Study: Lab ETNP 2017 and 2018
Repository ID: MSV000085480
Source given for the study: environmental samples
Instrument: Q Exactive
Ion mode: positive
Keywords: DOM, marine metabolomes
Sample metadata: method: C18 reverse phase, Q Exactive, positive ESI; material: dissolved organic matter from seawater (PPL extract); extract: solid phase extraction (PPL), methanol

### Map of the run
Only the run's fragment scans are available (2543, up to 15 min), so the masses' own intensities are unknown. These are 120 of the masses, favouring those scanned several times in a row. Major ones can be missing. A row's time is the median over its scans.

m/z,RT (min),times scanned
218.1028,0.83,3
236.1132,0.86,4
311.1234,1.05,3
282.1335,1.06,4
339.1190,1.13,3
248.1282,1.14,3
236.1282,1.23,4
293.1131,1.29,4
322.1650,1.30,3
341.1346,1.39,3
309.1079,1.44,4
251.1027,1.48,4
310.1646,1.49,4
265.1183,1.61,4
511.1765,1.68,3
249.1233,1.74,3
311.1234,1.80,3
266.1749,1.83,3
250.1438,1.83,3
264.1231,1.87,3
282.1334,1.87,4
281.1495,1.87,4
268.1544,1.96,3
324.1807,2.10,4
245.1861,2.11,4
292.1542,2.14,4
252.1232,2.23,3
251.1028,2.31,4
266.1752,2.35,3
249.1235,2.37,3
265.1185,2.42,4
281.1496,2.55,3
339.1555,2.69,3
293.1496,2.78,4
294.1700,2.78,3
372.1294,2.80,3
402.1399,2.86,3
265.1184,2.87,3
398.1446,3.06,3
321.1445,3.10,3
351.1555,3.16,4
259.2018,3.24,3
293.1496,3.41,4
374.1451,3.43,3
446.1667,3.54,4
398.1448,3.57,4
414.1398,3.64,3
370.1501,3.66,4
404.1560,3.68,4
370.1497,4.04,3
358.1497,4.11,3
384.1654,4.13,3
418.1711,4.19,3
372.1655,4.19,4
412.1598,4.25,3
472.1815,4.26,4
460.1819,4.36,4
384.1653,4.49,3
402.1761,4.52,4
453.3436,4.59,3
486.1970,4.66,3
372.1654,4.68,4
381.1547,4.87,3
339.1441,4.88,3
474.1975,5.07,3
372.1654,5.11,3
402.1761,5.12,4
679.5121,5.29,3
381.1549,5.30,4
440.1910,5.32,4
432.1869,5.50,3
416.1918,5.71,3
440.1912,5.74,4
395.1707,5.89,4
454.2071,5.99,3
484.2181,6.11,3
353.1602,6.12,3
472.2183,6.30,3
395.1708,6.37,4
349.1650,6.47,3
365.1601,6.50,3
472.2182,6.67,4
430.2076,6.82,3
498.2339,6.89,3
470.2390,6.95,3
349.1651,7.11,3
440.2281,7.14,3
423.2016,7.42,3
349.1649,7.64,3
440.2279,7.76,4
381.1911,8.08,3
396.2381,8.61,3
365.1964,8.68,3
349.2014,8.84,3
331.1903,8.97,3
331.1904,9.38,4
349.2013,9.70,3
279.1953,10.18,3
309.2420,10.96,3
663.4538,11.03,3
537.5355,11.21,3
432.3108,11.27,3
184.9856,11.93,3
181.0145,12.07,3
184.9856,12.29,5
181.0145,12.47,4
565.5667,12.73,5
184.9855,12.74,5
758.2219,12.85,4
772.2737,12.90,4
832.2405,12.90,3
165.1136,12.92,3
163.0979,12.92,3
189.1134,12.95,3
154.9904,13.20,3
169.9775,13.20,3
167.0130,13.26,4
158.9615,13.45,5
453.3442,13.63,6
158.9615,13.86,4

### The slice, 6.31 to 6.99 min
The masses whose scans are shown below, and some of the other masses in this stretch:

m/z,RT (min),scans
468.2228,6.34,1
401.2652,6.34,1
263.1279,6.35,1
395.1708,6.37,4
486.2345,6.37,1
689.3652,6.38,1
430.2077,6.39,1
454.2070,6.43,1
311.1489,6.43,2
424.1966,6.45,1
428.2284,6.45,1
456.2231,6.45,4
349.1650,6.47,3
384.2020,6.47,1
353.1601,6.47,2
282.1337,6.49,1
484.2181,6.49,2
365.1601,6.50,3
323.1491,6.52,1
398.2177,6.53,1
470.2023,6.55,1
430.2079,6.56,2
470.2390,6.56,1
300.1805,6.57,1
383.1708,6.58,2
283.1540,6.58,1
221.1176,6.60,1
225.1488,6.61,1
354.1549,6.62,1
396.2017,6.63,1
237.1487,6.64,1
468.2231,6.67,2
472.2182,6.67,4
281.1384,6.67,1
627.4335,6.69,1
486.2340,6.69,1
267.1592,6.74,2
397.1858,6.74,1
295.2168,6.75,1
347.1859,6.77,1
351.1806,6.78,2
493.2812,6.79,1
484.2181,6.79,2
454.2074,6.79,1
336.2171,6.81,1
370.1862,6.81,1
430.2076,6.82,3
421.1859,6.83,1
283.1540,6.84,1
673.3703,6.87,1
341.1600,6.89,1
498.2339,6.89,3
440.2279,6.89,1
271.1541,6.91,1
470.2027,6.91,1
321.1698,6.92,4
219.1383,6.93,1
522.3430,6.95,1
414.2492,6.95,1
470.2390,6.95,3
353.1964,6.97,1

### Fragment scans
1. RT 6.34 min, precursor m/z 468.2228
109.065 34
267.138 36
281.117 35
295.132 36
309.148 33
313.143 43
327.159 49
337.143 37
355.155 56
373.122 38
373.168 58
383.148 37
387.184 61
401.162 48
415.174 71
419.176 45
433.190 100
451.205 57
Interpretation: The ion is C23H34NO9+.

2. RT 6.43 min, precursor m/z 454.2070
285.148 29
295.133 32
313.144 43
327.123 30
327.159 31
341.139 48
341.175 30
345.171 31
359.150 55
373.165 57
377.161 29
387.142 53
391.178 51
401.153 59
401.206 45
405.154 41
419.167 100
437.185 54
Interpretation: C22H32NO9+; most likely C22H28O9 as [M+NH4]+. No structure assigned.
Peak assignments:
- 405.154 = C21H25O8+
- 377.161 = C20H25O7+ (C2H7NO2 lost)
- 373.165 = C21H25O6+
- 359.150 = C20H23O6+
- 345.171 = C20H25O5+
- 341.175 = C21H25O4+
- 341.139 = C20H21O5+
- 327.159 = C20H23O4+
- 327.123 = C19H19O5+
- 313.144 = C19H21O4+
- 295.133 = C19H19O3+
- 285.148 = C18H21O3+

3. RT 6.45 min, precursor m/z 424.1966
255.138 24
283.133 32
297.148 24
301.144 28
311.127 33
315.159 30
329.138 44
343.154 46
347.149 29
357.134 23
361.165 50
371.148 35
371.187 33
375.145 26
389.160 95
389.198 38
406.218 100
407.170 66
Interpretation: C21H30NO8+; most likely C21H26O8 as [M+NH4]+. No structure assigned.
Peak assignments:
- 407.170 = C21H27O8+ (NH3 lost)
- 389.160 = C21H25O7+ (H2O + NH3 lost)
- 375.145 = C20H23O7+
- 371.148 = C21H23O6+ (2 H2O + NH3 lost)
- 361.165 = C20H25O6+ (CH5NO2 lost)
- 357.134 = C20H21O6+
- 347.149 = C19H23O6+ (C2H7NO2 lost)
- 343.154 = C20H23O5+
- 329.138 = C19H21O5+
- 315.159 = C19H23O4+
- 311.127 = C19H19O4+
- 301.144 = C18H21O4+
- 297.148 = C19H21O3+
- 283.133 = C18H19O3+
- 255.138 = C17H19O2+

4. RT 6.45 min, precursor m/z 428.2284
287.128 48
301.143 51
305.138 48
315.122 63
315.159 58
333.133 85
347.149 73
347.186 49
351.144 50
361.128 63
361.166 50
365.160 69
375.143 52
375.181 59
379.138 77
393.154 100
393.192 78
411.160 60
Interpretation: C21H34NO8+; most likely C21H30O8 as [M+NH4]+. No structure assigned.
Peak assignments:
- 393.192 = C21H29O7+ (H2O + NH3 lost)
- 375.181 = C21H27O6+ (2 H2O + NH3 lost)
- 365.160 = C19H25O7+
- 351.144 = C18H23O7+
- 347.186 = C20H27O5+
- 347.149 = C19H23O6+
- 333.133 = C18H21O6+
- 315.159 = C19H23O4+
- 315.122 = C18H19O5+
- 301.143 = C18H21O4+

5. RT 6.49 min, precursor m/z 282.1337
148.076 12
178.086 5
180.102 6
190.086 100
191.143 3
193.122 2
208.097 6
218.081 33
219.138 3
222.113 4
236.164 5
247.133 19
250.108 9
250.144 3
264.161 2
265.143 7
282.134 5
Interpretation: C14H20NO5+; most likely C14H19NO5 as [M+H]+. No structure assigned.
Peak assignments:
- 282.134 = C14H20NO5+ (precursor)
- 250.108 = C13H16NO4+ (CH4O lost)
- 218.081 = C12H12NO3+
- 208.097 = C11H14NO3+ (C3H6O2 lost)
- 190.086 = C11H12NO2+ (C3H8O3 lost)
- 180.102 = C10H14NO2+
- 178.086 = C10H12NO2+
- 148.076 = C9H10NO+

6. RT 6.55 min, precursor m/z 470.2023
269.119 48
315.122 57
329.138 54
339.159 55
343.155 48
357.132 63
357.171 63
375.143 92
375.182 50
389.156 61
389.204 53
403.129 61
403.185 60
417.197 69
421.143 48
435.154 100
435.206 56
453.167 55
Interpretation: The ion is C22H32NO10+.
Peak assignments:
- 403.185 = C18H29NO9+•
- 375.143 = C20H23O7+
- 357.171 = C21H25O5+
- 357.132 = C20H21O6+
- 343.155 = C20H23O5+
- 339.159 = C21H23O4+
- 329.138 = C19H21O5+

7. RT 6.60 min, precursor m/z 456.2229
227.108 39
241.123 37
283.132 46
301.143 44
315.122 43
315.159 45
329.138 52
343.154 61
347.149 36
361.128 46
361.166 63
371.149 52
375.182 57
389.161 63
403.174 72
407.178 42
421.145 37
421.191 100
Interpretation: The ion is C22H34NO9+.
Peak assignments:
- 403.174 = C22H27O7+ (2 H2O + NH3 lost)
- 375.182 = C21H27O6+
- 371.149 = C21H23O6+
- 361.166 = C20H25O6+
- 361.128 = C19H21O7+
- 347.149 = C19H23O6+
- 343.154 = C20H23O5+
- 329.138 = C19H21O5+
- 315.159 = C19H23O4+
- 241.123 = C16H17O2+

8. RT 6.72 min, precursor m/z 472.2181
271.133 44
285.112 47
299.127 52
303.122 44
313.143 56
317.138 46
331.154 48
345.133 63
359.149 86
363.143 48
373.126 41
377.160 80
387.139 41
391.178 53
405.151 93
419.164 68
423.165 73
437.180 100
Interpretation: The ion is C22H34NO10+. A better scan would help confirm this.
Peak assignments:
- 437.180 = C22H29O9+ (H2O + NH3 lost)
- 423.165 = C21H27O9+
- 377.160 = C20H25O7+
- 363.143 = C19H23O7+
- 359.149 = C20H23O6+
- 345.133 = C19H21O6+
- 331.154 = C19H23O5+
- 313.143 = C19H21O4+

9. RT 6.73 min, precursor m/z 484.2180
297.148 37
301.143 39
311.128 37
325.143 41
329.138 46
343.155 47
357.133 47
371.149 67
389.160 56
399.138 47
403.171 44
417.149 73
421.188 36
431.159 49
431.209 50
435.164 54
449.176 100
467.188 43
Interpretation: The ion is C23H34NO10+.
Peak assignments:
- 435.164 = C22H27O9+
- 389.160 = C21H25O7+
- 371.149 = C21H23O6+
- 357.133 = C20H21O6+
- 343.155 = C20H23O5+
- 325.143 = C20H21O4+
- 301.143 = C18H21O4+

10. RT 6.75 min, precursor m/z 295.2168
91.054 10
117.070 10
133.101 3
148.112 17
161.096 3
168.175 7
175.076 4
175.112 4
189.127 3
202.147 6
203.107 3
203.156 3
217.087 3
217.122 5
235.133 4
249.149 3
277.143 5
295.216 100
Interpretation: The ion is C20H27N2+.
Peak assignments:
- 295.216 = C20H27N2+ (precursor)
- 202.147 = C13H18N2+•
- 168.175 = C11H22N+
- 148.112 = C10H14N+
- 133.101 = C10H13+
- 117.070 = C9H9+
- 91.054 = C7H7+

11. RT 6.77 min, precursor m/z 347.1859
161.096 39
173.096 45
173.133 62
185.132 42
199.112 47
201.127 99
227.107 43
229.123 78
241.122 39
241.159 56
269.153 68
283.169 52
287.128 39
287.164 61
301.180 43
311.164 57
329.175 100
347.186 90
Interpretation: The ion is C20H27O5+.
Peak assignments:
- 347.186 = C20H27O5+ (precursor)
- 329.175 = C20H25O4+ (H2O lost)
- 311.164 = C20H23O3+ (2 H2O lost)
- 301.180 = C19H25O3+ (CH2O2 lost)
- 287.164 = C18H23O3+ (C2H4O2 lost)
- 287.128 = C17H19O4+ (C3H8O lost)
- 283.169 = C19H23O2+ (CH2O2 + H2O lost)
- 269.153 = C18H21O2+ (C2H6O3 lost)
- 241.159 = C17H21O+
- 241.122 = C16H17O2+
- 229.123 = C15H17O2+
- 227.107 = C15H15O2+
- 201.127 = C14H17O+
- 199.112 = C14H15O+
- 185.132 = C14H17+
- 173.133 = C13H17+
- 173.096 = C12H13O+
- 161.096 = C11H13O+

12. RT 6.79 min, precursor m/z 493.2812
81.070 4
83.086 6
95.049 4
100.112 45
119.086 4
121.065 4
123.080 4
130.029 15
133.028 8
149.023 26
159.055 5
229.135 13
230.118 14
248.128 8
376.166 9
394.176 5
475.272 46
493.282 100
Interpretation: C28H37N4O4+; most likely C28H36N4O4 as [M+H]+. No structure assigned. Likely class: Benzene and substituted derivatives.
Possible structures for C28H36N4O4 [M+H]+ (probability):
- O=C1NCCCCCCNC(=O)c2cccc(c2)C(=O)NCCCCCCNC(=O)c2cccc1c2 30%
- O=C1NCCCCCCNC(=O)c2ccc(cc2)C(=O)NCCCCCCNC(=O)c2ccc1cc2 6%
- something else 64%
Peak assignments:
- 493.282 = C28H37N4O4+ (precursor)
- 475.272 = C28H35N4O3+ (H2O lost)
- 394.176 = C22H24N3O4+ (C6H13N lost)
- 376.166 = C22H22N3O3+
- 248.128 = C14H18NO3+
- 230.118 = C14H16NO2+
- 159.055 = C9H7N2O+
- 149.023 = C8H5O3+
- 133.028 = C8H5O2+
- 123.080 = C8H11O+
- 121.065 = C8H9O+
- 119.086 = C9H11+
- 100.112 = C6H14N+
- 95.049 = C6H7O+
- 83.086 = C6H11+
- 81.070 = C6H9+

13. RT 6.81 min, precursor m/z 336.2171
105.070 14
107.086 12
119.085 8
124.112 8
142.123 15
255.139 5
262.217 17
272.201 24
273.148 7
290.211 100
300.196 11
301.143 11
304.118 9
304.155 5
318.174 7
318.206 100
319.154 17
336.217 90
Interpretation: The ion is C19H30NO4+.
Peak assignments:
- 336.217 = C19H30NO4+ (precursor)
- 318.206 = C19H28NO3+ (H2O lost)
- 300.196 = C19H26NO2+ (2 H2O lost)
- 290.211 = C18H28NO2+ (CH2O2 lost)
- 273.148 = C17H21O3+
- 272.201 = C18H26NO+ (CH2O2 + H2O lost)
- 262.217 = C17H28NO+ (C2H2O3 lost)
- 142.123 = C8H16NO+
- 124.112 = C8H14N+
- 119.085 = C9H11+
- 107.086 = C8H11+
- 105.070 = C8H9+

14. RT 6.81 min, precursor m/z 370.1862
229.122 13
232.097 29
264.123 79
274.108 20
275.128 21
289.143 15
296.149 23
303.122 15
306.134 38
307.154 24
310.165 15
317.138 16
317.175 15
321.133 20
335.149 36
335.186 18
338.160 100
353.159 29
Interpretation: The ion is C18H28NO7+.
Peak assignments:
- 353.159 = C18H25O7+ (NH3 lost)
- 338.160 = C17H24NO6+ (CH4O lost)
- 335.149 = C18H23O6+ (H2O + NH3 lost)
- 321.133 = C17H21O6+
- 317.138 = C18H21O5+ (2 H2O + NH3 lost)
- 310.165 = C16H24NO5+ (C2H4O2 lost)
- 307.154 = C17H23O5+ (CH5NO2 lost)
- 306.134 = C16H20NO5+
- 303.122 = C17H19O5+
- 296.149 = C15H22NO5+ (C3H6O2 lost)
- 289.143 = C17H21O4+
- 275.128 = C16H19O4+
- 274.108 = C15H16NO4+
- 264.123 = C14H18NO4+
- 229.122 = C15H17O2+

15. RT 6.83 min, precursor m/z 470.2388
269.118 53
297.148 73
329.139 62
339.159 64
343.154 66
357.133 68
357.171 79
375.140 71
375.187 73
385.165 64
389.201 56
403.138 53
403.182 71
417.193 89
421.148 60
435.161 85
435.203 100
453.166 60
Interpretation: The ion is C23H36NO9+.

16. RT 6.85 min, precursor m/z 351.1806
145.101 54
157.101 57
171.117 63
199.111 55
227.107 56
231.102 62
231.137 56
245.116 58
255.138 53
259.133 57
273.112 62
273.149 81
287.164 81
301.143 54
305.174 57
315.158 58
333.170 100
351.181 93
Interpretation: C19H27O6+; most likely C19H26O6 as [M+H]+. No structure assigned.
Peak assignments:
- 351.181 = C19H27O6+ (precursor)
- 333.170 = C19H25O5+ (H2O lost)
- 315.158 = C19H23O4+ (2 H2O lost)
- 305.174 = C18H25O4+ (CH2O2 lost)
- 301.143 = C18H21O4+
- 287.164 = C18H23O3+ (CH2O2 + H2O lost)
- 273.149 = C17H21O3+ (C2H6O3 lost)
- 273.112 = C16H17O4+
- 259.133 = C16H19O3+ (C3H8O3 lost)
- 255.138 = C17H19O2+
- 245.116 = C15H17O3+
- 231.137 = C15H19O2+
- 231.102 = C14H15O3+
- 199.111 = C14H15O+
- 171.117 = C13H15+
- 157.101 = C12H13+
- 145.101 = C11H13+

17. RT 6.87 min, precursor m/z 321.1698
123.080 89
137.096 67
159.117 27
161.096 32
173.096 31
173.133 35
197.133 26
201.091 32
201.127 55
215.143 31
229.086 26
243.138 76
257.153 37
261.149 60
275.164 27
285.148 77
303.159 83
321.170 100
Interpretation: The ion is C18H25O5+.
Peak assignments:
- 321.170 = C18H25O5+ (precursor)
- 303.159 = C18H23O4+ (H2O lost)
- 285.148 = C18H21O3+ (2 H2O lost)
- 275.164 = C17H23O3+ (CH2O2 lost)
- 261.149 = C16H21O3+ (C2H4O2 lost)
- 257.153 = C17H21O2+ (CH2O2 + H2O lost)
- 243.138 = C16H19O2+ (C2H6O3 lost)
- 215.143 = C15H19O+
- 201.127 = C14H17O+
- 201.091 = C13H13O2+
- 197.133 = C15H17+
- 173.133 = C13H17+
- 173.096 = C12H13O+
- 161.096 = C11H13O+
- 159.117 = C12H15+
- 137.096 = C9H13O+
- 123.080 = C8H11O+

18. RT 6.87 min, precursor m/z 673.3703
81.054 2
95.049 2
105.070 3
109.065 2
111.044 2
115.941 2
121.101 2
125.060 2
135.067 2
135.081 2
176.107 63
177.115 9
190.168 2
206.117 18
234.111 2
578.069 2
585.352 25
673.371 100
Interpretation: Tentative formulas, best first: C36H53N2O10+ 0.14.

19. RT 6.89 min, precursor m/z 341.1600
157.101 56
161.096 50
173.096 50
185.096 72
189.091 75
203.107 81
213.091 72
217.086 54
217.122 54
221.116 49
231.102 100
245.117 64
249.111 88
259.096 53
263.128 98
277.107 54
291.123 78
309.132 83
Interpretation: C17H25O7+; most likely C17H24O7 as [M+H]+. No structure assigned.
Peak assignments:
- 291.123 = C16H19O5+
- 277.107 = C15H17O5+
- 263.128 = C15H19O4+ (C2H6O3 lost)
- 259.096 = C15H15O4+
- 249.111 = C14H17O4+ (C3H8O3 lost)
- 245.117 = C15H17O3+
- 231.102 = C14H15O3+
- 217.122 = C14H17O2+
- 213.091 = C14H13O2+
- 203.107 = C13H15O2+
- 189.091 = C12H13O2+
- 185.096 = C13H13O+
- 173.096 = C12H13O+
- 161.096 = C11H13O+
- 157.101 = C12H13+

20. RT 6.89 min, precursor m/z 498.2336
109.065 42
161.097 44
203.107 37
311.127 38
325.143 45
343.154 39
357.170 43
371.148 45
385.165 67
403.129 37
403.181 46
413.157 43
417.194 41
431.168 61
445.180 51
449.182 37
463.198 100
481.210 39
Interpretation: C24H36NO10+; most likely C24H32O10 as [M+NH4]+. No structure assigned.
Peak assignments:
- 463.198 = C24H31O9+ (H2O + NH3 lost)
- 431.168 = C23H27O8+
- 385.165 = C22H25O6+
- 371.148 = C21H23O6+
- 357.170 = C21H25O5+
- 203.107 = C13H15O2+
- 161.097 = C11H13O+
- 109.065 = C7H9O+

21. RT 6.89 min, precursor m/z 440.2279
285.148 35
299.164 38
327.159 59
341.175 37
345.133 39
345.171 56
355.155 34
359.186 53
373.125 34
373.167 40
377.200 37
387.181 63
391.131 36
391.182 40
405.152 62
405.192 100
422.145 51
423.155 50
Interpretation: C22H34NO8+; most likely C22H30O8 as [M+NH4]+. No structure assigned.
Peak assignments:
- 405.192 = C22H29O7+ (H2O + NH3 lost)
- 387.181 = C22H27O6+ (2 H2O + NH3 lost)
- 359.186 = C21H27O5+
- 355.155 = C21H23O5+
- 345.171 = C20H25O5+
- 345.133 = C19H21O6+
- 341.175 = C21H25O4+
- 327.159 = C20H23O4+
- 299.164 = C19H23O3+

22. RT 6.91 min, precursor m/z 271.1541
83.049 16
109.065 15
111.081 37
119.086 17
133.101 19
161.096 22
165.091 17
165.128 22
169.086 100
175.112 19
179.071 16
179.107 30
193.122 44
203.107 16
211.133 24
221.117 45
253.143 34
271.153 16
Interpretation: The ion is C14H23O5+.
Peak assignments:
- 271.153 = C14H23O5+ (precursor)
- 253.143 = C14H21O4+ (H2O lost)
- 221.117 = C13H17O3+
- 211.133 = C12H19O3+ (C2H4O2 lost)
- 203.107 = C13H15O2+
- 193.122 = C12H17O2+ (C2H6O3 lost)
- 179.107 = C11H15O2+ (C3H8O3 lost)
- 175.112 = C12H15O+
- 169.086 = C9H13O3+
- 165.128 = C11H17O+
- 165.091 = C10H13O2+
- 161.096 = C11H13O+
- 133.101 = C10H13+
- 119.086 = C9H11+
- 111.081 = C7H11O+
- 109.065 = C7H9O+
- 83.049 = C5H7O+

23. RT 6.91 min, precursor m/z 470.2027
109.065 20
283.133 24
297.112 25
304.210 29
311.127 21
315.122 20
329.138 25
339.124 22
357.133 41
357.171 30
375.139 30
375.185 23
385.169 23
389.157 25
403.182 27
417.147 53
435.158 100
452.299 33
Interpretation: C22H32NO10+; most likely C22H28O10 as [M+NH4]+. No structure assigned.

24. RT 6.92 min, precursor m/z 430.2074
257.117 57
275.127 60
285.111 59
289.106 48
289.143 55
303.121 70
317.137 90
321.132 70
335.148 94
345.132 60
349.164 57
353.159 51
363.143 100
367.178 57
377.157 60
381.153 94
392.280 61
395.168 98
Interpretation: The ion is C20H32NO9+.
Peak assignments:
- 381.153 = C19H25O8+
- 363.143 = C19H23O7+
- 353.159 = C18H25O7+ (C2H7NO2 lost)
- 349.164 = C19H25O6+
- 345.132 = C19H21O6+
- 335.148 = C18H23O6+
- 321.132 = C17H21O6+
- 317.137 = C18H21O5+
- 289.143 = C17H21O4+
- 285.111 = C17H17O4+

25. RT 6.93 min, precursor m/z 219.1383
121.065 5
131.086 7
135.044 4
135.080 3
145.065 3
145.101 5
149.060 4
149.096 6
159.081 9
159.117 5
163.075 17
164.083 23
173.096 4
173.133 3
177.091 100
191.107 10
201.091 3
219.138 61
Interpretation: The ion is C14H19O2+.
Peak assignments:
- 219.138 = C14H19O2+ (precursor)
- 191.107 = C12H15O2+ (C2H4 lost)
- 177.091 = C11H13O2+ (C3H6 lost)
- 164.083 = C10H12O2+•
- 163.075 = C10H11O2+ (C4H8 lost)
- 159.117 = C12H15+ (C2H4O2 lost)
- 159.081 = C11H11O+ (C3H8O lost)
- 149.096 = C10H13O+ (C4H6O lost)
- 149.060 = C9H9O2+ (C5H10 lost)
- 145.101 = C11H13+ (C3H6O2 lost)
- 135.044 = C8H7O2+ (C6H12 lost)
- 131.086 = C10H11+ (C4H8O2 lost)
- 121.065 = C8H9O+ (C6H10O lost)

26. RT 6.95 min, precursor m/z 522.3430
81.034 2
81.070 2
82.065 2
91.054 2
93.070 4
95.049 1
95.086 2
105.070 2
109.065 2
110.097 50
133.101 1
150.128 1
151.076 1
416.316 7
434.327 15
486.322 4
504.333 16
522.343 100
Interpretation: The ion is C29H48NO7+.
Peak assignments:
- 522.343 = C29H48NO7+ (precursor)
- 504.333 = C29H46NO6+ (H2O lost)
- 486.322 = C29H44NO5+ (2 H2O lost)
- 434.327 = C26H44NO4+ (C3H4O3 lost)
- 416.316 = C26H42NO3+
- 110.097 = C7H12N+
- 93.070 = C7H9+
- 81.070 = C6H9+

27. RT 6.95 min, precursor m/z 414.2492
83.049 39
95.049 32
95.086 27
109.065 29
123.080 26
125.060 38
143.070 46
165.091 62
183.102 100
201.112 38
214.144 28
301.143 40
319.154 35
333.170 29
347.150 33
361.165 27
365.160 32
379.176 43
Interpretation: C21H36NO7+; most likely C21H35NO7 as [M+H]+. No structure assigned.
Peak assignments:
- 333.170 = C19H25O5+
- 319.154 = C18H23O5+
- 301.143 = C18H21O4+
- 214.144 = C11H20NO3+
- 201.112 = C10H17O4+
- 183.102 = C10H15O3+
- 165.091 = C10H13O2+
- 143.070 = C7H11O3+
- 125.060 = C7H9O2+
- 123.080 = C8H11O+
- 109.065 = C7H9O+
- 95.086 = C7H11+
- 95.049 = C6H7O+
- 83.049 = C5H7O+

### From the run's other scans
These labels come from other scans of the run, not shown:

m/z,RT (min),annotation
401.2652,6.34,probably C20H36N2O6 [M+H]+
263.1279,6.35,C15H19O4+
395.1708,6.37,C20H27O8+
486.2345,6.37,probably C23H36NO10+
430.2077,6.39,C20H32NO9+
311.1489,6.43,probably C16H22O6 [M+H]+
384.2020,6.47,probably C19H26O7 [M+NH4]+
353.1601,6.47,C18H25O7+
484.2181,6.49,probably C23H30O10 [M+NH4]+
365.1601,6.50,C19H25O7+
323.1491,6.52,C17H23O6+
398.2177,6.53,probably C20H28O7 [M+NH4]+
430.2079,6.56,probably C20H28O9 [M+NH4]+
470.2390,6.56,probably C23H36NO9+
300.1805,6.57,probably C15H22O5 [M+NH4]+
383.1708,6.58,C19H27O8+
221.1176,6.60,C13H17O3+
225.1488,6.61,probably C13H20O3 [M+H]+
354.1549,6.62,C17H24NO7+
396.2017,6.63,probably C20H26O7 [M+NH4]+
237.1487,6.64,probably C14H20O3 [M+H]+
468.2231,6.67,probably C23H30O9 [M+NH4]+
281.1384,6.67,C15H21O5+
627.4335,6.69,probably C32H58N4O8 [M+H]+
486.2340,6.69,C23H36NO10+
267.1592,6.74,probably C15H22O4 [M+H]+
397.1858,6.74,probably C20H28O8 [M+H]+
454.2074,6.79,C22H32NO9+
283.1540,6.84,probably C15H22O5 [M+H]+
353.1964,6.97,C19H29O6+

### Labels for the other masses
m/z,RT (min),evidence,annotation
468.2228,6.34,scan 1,probably C23H34NO9+
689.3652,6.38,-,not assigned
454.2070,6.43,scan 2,probably C22H28O9 [M+NH4]+
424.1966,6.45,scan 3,probably C21H26O8 [M+NH4]+
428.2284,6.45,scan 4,probably C21H30O8 [M+NH4]+
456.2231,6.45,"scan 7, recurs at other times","C22H34NO9+ (perhaps background, or a peak's tail)"
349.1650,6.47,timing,probably [M+H-H2O]+ of the molecule that gives 384.2020 (C19H26O7)
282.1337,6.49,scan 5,probably C14H19NO5 [M+H]+
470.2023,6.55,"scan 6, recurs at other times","C22H32NO10+ (perhaps background, or a peak's tail)"
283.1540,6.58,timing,probably [M+H]+ of the molecule that gives 300.1805 (C15H22O5)
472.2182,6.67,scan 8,probably C22H34NO10+
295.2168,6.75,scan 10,C20H27N2+
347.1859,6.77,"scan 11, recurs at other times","C20H27O5+ (perhaps background, or a peak's tail)"
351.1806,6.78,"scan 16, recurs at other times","probably C19H26O6 [M+H]+ (perhaps background, or a peak's tail)"
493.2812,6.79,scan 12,probably C28H36N4O4 [M+H]+
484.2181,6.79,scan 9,C23H34NO10+
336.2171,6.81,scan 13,C19H30NO4+
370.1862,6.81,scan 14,C18H28NO7+
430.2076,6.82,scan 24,C20H32NO9+
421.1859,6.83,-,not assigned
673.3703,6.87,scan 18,not assigned
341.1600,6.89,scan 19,probably C17H24O7 [M+H]+
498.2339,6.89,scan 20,probably C24H32O10 [M+NH4]+
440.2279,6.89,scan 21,probably C22H30O8 [M+NH4]+
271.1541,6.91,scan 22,C14H23O5+
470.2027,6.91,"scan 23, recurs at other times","probably C22H28O10 [M+NH4]+ (perhaps background, or a peak's tail)"
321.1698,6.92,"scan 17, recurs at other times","C18H25O5+ (perhaps background, or a peak's tail)"
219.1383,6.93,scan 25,C14H19O2+
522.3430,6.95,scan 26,C29H48NO7+
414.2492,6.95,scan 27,probably C21H35NO7 [M+H]+
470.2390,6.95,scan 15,probably C23H36NO9+

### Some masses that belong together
- At 6.47 min, 2 masses probably come from one molecule, C19H26O7: 384.2020 [M+NH4]+ and 349.1650 [M+H-H2O]+.
- At 6.57 min, 2 masses probably come from one molecule, C15H22O5: 300.1805 [M+NH4]+ and 283.1540 [M+H]+.